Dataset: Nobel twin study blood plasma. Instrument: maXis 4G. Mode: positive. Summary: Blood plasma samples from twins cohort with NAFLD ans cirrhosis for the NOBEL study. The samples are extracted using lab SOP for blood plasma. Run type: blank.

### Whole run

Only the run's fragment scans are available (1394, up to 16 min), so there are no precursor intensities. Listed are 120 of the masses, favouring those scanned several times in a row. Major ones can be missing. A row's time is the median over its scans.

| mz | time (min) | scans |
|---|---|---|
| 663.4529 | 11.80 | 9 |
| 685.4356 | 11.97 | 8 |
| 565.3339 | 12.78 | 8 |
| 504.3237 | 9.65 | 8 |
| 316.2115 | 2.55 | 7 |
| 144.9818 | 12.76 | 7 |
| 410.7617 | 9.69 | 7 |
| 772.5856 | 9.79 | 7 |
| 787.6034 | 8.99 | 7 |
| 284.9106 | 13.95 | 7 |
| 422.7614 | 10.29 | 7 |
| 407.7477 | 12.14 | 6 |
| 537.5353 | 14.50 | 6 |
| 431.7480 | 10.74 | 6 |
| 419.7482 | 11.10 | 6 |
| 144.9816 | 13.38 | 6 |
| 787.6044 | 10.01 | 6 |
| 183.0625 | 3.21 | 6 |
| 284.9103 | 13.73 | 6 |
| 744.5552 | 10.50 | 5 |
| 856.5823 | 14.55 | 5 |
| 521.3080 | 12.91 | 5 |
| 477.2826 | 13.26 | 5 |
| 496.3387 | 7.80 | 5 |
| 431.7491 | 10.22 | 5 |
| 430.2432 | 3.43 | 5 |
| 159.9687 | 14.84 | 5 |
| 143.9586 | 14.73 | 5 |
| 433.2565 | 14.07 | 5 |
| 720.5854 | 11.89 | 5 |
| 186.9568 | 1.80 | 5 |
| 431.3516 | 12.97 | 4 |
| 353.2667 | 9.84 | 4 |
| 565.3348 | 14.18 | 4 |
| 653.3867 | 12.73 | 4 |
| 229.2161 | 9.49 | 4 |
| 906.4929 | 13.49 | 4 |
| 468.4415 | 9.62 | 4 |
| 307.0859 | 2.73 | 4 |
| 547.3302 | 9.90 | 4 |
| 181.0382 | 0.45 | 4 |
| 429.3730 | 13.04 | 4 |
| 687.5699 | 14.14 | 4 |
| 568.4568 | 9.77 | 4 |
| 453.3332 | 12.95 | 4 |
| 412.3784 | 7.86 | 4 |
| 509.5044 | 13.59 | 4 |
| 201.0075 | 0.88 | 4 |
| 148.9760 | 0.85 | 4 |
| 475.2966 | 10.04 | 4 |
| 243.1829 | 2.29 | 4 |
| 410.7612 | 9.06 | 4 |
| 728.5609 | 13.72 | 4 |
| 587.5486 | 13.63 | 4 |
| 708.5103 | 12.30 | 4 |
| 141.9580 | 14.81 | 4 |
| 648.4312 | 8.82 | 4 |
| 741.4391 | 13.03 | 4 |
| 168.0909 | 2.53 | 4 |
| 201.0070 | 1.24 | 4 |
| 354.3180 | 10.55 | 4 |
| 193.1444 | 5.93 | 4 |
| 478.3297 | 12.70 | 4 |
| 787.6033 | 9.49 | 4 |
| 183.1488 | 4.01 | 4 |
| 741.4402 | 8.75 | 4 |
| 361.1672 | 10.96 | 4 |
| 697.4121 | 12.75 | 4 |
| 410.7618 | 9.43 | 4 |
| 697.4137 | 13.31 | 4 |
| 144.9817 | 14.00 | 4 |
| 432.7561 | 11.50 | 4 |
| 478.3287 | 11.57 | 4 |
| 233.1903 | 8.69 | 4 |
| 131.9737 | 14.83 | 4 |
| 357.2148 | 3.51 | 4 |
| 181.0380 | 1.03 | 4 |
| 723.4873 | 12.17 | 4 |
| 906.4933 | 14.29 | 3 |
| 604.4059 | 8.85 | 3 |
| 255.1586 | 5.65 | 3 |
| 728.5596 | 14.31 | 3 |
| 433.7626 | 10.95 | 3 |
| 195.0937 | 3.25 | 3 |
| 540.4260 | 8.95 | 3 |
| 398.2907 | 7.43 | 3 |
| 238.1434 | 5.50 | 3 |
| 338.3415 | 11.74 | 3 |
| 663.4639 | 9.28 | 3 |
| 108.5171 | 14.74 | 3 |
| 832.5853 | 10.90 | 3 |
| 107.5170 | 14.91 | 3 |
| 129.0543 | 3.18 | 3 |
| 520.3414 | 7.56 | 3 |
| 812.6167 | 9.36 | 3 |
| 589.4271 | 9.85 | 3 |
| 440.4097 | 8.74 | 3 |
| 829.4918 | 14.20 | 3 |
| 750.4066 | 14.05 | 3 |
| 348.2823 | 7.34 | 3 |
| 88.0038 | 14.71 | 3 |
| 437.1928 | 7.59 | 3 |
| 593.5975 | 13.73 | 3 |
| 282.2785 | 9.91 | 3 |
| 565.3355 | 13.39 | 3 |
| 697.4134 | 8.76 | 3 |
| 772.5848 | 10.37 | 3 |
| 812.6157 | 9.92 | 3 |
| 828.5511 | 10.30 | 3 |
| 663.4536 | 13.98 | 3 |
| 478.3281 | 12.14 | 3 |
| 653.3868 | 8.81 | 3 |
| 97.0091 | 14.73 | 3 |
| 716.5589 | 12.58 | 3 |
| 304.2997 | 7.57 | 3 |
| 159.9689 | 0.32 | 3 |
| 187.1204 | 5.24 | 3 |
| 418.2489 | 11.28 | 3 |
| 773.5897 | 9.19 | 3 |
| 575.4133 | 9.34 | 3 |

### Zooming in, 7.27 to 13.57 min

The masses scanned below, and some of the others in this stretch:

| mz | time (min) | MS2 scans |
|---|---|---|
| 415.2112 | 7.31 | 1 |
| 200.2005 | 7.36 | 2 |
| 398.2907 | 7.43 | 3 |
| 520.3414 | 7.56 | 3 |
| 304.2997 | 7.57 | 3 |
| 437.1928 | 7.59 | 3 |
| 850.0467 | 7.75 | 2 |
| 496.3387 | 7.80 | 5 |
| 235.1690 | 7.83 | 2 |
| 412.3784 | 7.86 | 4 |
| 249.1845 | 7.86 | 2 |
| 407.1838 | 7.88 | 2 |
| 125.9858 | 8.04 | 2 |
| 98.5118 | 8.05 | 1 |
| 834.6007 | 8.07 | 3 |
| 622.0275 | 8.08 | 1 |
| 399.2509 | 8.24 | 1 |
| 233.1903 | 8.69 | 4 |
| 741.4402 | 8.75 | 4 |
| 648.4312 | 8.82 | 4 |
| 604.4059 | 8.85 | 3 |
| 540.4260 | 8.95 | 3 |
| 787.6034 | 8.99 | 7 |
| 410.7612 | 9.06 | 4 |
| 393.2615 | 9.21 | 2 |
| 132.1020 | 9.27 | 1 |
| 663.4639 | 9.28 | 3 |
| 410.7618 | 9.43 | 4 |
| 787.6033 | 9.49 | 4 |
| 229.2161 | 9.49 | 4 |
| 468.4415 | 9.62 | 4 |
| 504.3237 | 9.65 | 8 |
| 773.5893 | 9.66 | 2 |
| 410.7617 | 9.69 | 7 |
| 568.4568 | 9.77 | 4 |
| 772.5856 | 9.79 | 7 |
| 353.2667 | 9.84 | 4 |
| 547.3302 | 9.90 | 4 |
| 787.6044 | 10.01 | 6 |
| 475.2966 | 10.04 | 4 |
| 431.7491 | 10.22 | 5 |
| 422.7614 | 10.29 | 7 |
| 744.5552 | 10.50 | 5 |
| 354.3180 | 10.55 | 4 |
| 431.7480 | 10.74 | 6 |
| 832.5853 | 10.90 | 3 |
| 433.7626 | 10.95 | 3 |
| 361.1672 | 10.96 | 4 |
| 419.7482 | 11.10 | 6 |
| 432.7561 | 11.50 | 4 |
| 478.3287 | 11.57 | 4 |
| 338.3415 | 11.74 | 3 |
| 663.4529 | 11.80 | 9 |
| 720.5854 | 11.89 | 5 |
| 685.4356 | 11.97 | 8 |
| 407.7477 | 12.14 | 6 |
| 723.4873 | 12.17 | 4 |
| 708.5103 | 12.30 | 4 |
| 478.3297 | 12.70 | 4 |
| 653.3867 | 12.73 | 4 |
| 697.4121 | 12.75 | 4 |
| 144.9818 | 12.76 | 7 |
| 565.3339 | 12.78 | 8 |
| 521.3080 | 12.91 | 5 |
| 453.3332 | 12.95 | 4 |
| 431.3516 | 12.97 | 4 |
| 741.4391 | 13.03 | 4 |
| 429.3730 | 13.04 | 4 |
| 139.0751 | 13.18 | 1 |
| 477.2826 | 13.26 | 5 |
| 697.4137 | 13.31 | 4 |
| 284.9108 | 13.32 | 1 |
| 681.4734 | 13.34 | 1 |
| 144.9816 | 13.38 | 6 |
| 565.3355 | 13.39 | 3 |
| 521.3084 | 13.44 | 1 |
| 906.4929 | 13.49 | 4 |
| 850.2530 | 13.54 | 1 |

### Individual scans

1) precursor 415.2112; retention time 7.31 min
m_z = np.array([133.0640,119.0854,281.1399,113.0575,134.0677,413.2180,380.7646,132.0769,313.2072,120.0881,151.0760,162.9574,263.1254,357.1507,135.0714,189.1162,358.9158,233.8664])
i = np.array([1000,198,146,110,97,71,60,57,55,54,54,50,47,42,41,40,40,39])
Peaks explained: 151.0760 C9H11O2+, 133.0640 C9H9O+, 119.0854 C9H11+. Ion formula probably C24H31O6+. Confidence 0.60.

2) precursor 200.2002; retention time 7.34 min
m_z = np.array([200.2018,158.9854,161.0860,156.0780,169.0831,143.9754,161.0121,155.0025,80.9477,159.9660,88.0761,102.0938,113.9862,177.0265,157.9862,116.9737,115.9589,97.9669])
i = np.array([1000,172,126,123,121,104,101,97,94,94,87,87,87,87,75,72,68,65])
Ion formula probably C12H26NO+. This scan alone may not settle the call.

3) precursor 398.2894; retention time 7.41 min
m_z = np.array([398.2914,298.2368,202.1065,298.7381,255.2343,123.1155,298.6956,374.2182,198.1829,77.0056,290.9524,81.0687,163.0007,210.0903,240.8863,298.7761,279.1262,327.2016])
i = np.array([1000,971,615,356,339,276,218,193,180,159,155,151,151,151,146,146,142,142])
Peaks explained: 298.2368 C17H32NO3+, 202.1065 C9H16NO4+. Ion formula probably C22H40NO5+.

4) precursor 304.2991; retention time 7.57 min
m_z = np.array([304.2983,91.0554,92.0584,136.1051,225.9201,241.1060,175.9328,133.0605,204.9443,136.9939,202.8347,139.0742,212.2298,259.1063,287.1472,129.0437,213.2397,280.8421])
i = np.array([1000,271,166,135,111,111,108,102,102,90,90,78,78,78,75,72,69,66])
Ion formula probably C21H38N+. This scan alone may not settle the call.

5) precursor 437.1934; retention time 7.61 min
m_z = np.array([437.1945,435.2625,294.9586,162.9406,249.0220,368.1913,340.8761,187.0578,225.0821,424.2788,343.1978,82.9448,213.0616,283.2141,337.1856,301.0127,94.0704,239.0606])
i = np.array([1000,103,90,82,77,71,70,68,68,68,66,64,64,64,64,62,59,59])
Ion formula probably C24H30NaO6+. Another ion of the same compound would help confirm this.

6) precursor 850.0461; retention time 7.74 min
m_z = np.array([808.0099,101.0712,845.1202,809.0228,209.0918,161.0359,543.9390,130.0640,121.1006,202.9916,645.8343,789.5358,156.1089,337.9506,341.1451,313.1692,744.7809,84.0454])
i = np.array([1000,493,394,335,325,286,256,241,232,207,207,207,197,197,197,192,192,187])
No annotation.

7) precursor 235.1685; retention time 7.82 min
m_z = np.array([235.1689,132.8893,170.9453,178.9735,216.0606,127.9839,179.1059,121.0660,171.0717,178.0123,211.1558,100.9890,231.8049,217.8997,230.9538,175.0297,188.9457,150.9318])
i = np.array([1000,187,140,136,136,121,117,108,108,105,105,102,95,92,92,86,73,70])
Ion formula C15H23O2+; adduct and structure open. This scan alone may not settle the call.

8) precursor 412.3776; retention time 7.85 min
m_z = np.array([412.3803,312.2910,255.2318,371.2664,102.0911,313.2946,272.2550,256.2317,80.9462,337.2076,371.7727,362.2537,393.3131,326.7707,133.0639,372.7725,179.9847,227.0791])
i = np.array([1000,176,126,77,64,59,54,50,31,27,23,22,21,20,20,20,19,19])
Assigned ions: 312.2910 C19H38NO2+, 255.2318 C16H31O2+, 133.0639 C9H9O+, 102.0911 C5H12NO+. Ion formula probably C25H50NO3+.

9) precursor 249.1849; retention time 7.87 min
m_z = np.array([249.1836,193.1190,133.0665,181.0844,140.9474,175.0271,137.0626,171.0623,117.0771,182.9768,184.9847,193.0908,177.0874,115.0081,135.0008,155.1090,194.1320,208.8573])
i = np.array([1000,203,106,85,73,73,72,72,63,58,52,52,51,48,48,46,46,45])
Ion formula probably C16H25O2+. This scan alone may not settle the call.

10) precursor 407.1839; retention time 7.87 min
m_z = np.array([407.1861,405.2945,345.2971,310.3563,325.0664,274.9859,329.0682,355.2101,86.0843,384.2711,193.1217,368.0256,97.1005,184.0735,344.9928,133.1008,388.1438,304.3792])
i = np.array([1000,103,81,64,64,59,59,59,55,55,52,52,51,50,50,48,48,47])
Not annotated.

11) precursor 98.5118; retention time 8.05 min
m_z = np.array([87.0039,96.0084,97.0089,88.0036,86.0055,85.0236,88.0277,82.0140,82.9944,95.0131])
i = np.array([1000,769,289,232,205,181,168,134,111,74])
Unknown.

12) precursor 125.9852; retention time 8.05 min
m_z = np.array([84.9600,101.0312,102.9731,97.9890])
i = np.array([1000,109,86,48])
Reads as inorganic or metal-containing ion. Confidence 0.65.

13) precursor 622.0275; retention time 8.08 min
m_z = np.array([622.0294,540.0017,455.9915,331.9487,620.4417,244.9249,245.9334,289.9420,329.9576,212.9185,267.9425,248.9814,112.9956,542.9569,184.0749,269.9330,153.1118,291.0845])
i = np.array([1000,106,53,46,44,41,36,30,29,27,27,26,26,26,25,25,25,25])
No annotation.

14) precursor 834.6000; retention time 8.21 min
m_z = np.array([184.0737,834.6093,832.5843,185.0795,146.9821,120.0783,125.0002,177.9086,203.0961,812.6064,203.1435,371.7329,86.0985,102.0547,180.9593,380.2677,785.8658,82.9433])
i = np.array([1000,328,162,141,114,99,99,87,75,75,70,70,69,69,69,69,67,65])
Fragment formulas: 203.1435 C14H19O+, 184.0737 C5H15NO4P+, 125.0002 C2H6O4P+. Probably PC 40:6, C48H84NO8P, as [M+H]+. Confidence 0.89.

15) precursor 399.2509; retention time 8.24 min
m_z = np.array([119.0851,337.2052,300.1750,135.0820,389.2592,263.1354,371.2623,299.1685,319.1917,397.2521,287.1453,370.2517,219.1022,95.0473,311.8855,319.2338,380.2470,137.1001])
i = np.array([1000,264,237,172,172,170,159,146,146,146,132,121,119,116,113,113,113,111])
Ion formula probably C18H40O7P+. This scan alone may not settle the call. Much of the strong signal is not assigned to this ion.

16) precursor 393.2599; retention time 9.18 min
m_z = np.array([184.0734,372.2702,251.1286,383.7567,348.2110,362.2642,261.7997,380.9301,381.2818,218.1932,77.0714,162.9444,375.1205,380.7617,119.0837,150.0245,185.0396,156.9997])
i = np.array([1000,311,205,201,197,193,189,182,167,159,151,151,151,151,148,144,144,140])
Unassigned.

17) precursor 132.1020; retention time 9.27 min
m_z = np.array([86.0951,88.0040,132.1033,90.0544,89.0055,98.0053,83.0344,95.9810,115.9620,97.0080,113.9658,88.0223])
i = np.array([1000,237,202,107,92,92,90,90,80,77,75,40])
Ion formula C6H14NO2+; adduct and structure open. This scan alone may not settle the call.

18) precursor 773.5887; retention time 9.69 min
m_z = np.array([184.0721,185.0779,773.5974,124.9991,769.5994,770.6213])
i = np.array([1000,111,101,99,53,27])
Ion formula probably C43H83NO8P+. What was isolated is the M+1 isotope of that ion. Confidence 0.57.

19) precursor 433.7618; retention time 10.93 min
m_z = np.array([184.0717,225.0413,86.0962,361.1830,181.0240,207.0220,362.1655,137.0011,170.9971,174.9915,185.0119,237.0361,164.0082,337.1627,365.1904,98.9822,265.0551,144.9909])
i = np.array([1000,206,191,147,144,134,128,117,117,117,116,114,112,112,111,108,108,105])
No confident match or formula.

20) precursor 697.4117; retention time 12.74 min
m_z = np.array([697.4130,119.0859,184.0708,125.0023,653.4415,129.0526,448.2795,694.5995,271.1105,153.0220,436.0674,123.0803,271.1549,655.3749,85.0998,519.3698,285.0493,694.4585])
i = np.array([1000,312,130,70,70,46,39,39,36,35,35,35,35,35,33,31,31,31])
No annotation.

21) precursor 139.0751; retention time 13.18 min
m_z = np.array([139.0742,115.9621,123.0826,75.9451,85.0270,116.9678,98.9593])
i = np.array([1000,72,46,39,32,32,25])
Ion formula probably C8H11O2+. This scan alone may not settle the call.

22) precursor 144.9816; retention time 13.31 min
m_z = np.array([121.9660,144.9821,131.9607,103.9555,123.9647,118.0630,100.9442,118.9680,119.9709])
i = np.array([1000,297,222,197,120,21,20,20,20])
Reads as inorganic or metal-containing ion. Confidence 0.80.

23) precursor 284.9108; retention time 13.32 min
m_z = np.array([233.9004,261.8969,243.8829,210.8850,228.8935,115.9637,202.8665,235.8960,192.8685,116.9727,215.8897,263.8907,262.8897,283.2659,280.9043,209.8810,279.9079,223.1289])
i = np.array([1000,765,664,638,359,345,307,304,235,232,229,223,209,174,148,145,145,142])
Reads as inorganic or metal-containing ion. Confidence 0.65.

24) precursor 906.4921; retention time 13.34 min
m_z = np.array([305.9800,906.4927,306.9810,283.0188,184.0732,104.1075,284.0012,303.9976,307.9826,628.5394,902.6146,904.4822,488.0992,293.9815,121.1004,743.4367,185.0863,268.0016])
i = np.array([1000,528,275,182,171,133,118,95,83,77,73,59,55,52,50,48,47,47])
No annotation.

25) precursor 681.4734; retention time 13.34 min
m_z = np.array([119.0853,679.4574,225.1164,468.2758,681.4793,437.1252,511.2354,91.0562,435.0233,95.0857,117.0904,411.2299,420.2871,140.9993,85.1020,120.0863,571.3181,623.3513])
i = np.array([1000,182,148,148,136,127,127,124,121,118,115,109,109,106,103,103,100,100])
No confident match or formula.

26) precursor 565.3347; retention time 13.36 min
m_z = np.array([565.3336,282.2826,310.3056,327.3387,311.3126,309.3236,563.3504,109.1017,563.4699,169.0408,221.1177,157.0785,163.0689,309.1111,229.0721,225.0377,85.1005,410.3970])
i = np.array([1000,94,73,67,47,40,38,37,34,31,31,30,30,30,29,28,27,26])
No annotation.

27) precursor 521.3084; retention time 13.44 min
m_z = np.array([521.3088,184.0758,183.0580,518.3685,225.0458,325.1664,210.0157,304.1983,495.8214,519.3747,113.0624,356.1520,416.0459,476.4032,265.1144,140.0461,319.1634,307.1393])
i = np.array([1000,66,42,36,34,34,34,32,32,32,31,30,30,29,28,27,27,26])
Reads as siloxane background ion. This scan alone may not settle the call. Confidence 0.93.

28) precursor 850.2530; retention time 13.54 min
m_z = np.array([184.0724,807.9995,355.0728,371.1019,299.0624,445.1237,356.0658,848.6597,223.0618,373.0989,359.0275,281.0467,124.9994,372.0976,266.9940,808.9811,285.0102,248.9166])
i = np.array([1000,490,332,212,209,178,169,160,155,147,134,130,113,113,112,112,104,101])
Reads as siloxane background ion. Confidence 0.95.

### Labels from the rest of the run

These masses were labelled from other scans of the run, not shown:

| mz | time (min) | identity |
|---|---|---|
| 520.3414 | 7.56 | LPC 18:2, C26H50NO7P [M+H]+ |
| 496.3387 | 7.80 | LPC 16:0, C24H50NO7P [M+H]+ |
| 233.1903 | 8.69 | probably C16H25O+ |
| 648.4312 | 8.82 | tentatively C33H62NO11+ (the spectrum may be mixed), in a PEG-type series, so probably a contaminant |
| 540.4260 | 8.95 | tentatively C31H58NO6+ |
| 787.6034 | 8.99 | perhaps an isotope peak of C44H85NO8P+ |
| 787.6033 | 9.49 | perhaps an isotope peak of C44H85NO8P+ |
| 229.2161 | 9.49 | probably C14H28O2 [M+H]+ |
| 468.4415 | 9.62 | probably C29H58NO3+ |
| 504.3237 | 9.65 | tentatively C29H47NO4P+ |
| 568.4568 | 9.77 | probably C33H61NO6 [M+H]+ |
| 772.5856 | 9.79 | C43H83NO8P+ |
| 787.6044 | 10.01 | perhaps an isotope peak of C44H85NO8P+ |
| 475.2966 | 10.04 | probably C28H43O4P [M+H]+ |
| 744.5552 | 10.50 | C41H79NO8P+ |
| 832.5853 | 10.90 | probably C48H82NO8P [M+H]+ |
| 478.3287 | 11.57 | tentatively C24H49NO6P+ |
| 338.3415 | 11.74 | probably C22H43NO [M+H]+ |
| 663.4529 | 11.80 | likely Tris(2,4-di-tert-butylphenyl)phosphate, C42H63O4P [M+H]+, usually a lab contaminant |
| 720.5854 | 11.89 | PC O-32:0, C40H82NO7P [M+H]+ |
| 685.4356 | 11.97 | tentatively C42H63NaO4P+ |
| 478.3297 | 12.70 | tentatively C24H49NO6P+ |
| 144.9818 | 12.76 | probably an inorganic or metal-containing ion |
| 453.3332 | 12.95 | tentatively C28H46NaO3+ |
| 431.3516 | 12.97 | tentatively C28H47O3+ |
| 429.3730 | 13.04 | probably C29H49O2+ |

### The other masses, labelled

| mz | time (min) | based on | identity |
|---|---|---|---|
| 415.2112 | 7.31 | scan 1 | tentatively C24H31O6+ |
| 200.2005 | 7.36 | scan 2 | tentatively C12H26NO+ |
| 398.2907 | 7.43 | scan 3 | tentatively C22H40NO5+ |
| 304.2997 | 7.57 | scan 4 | tentatively C21H38N+ |
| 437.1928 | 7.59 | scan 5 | tentatively C24H30NaO6+ |
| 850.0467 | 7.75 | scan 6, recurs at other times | no label (perhaps background, or a peak's tail) |
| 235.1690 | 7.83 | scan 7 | probably C15H23O2+ |
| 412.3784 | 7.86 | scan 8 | tentatively C25H50NO3+ |
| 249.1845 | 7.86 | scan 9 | tentatively C16H25O2+ |
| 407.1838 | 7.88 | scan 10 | no label |
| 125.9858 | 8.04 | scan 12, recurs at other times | probably an inorganic or metal-containing ion (perhaps background, or a peak's tail) |
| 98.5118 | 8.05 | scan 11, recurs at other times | no label (perhaps background, or a peak's tail) |
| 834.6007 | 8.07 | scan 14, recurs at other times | likely PC 40:6, C48H84NO8P [M+H]+ (perhaps background, or a peak's tail) |
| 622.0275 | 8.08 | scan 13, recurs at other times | no label (perhaps background, or a peak's tail) |
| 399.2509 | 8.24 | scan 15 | tentatively C18H40O7P+ (the spectrum may be mixed) |
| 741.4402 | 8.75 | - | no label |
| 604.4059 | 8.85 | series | probably an ethoxylated polymer, in a series with steps of C2H4O |
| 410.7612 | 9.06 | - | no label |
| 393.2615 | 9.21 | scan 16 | no label |
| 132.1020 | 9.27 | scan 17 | probably C6H14NO2+ |
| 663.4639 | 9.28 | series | probably an ethoxylated polymer, in a series with steps of C2H4O |
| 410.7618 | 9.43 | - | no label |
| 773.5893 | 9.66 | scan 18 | perhaps an isotope peak of C43H83NO8P+ |
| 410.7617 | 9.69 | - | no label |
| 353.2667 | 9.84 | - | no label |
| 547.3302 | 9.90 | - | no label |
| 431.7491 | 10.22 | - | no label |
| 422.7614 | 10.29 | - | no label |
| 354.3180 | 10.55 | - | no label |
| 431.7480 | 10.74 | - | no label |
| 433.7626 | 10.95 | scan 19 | no label |
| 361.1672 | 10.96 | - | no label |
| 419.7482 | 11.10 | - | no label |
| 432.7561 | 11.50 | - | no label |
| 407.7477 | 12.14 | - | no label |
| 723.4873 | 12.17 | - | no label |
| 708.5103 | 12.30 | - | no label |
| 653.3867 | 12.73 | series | probably an ethoxylated polymer, in a series with steps of C2H4O |
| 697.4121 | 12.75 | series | probably an ethoxylated polymer, in a series with steps of C2H4O |
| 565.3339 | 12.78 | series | probably an ethoxylated polymer, in a series with steps of C2H4O |
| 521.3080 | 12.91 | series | probably an ethoxylated polymer, in a series with steps of C2H4O |
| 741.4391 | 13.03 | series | probably an ethoxylated polymer, in a series with steps of C2H4O |
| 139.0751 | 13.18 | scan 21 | tentatively C8H11O2+ |
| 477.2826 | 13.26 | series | probably an ethoxylated polymer, in a series with steps of C2H4O |
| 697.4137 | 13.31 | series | probably an ethoxylated polymer, in a series with steps of C2H4O |
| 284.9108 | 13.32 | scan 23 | probably an inorganic or metal-containing ion |
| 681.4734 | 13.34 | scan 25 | no label |
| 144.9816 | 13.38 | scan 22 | probably an inorganic or metal-containing ion |
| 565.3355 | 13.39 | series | probably an ethoxylated polymer, in a series with steps of C2H4O |
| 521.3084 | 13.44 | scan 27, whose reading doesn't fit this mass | probably an ethoxylated polymer, in a series with steps of C2H4O |
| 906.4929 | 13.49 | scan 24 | no label |
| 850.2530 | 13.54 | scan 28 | probably a siloxane background ion |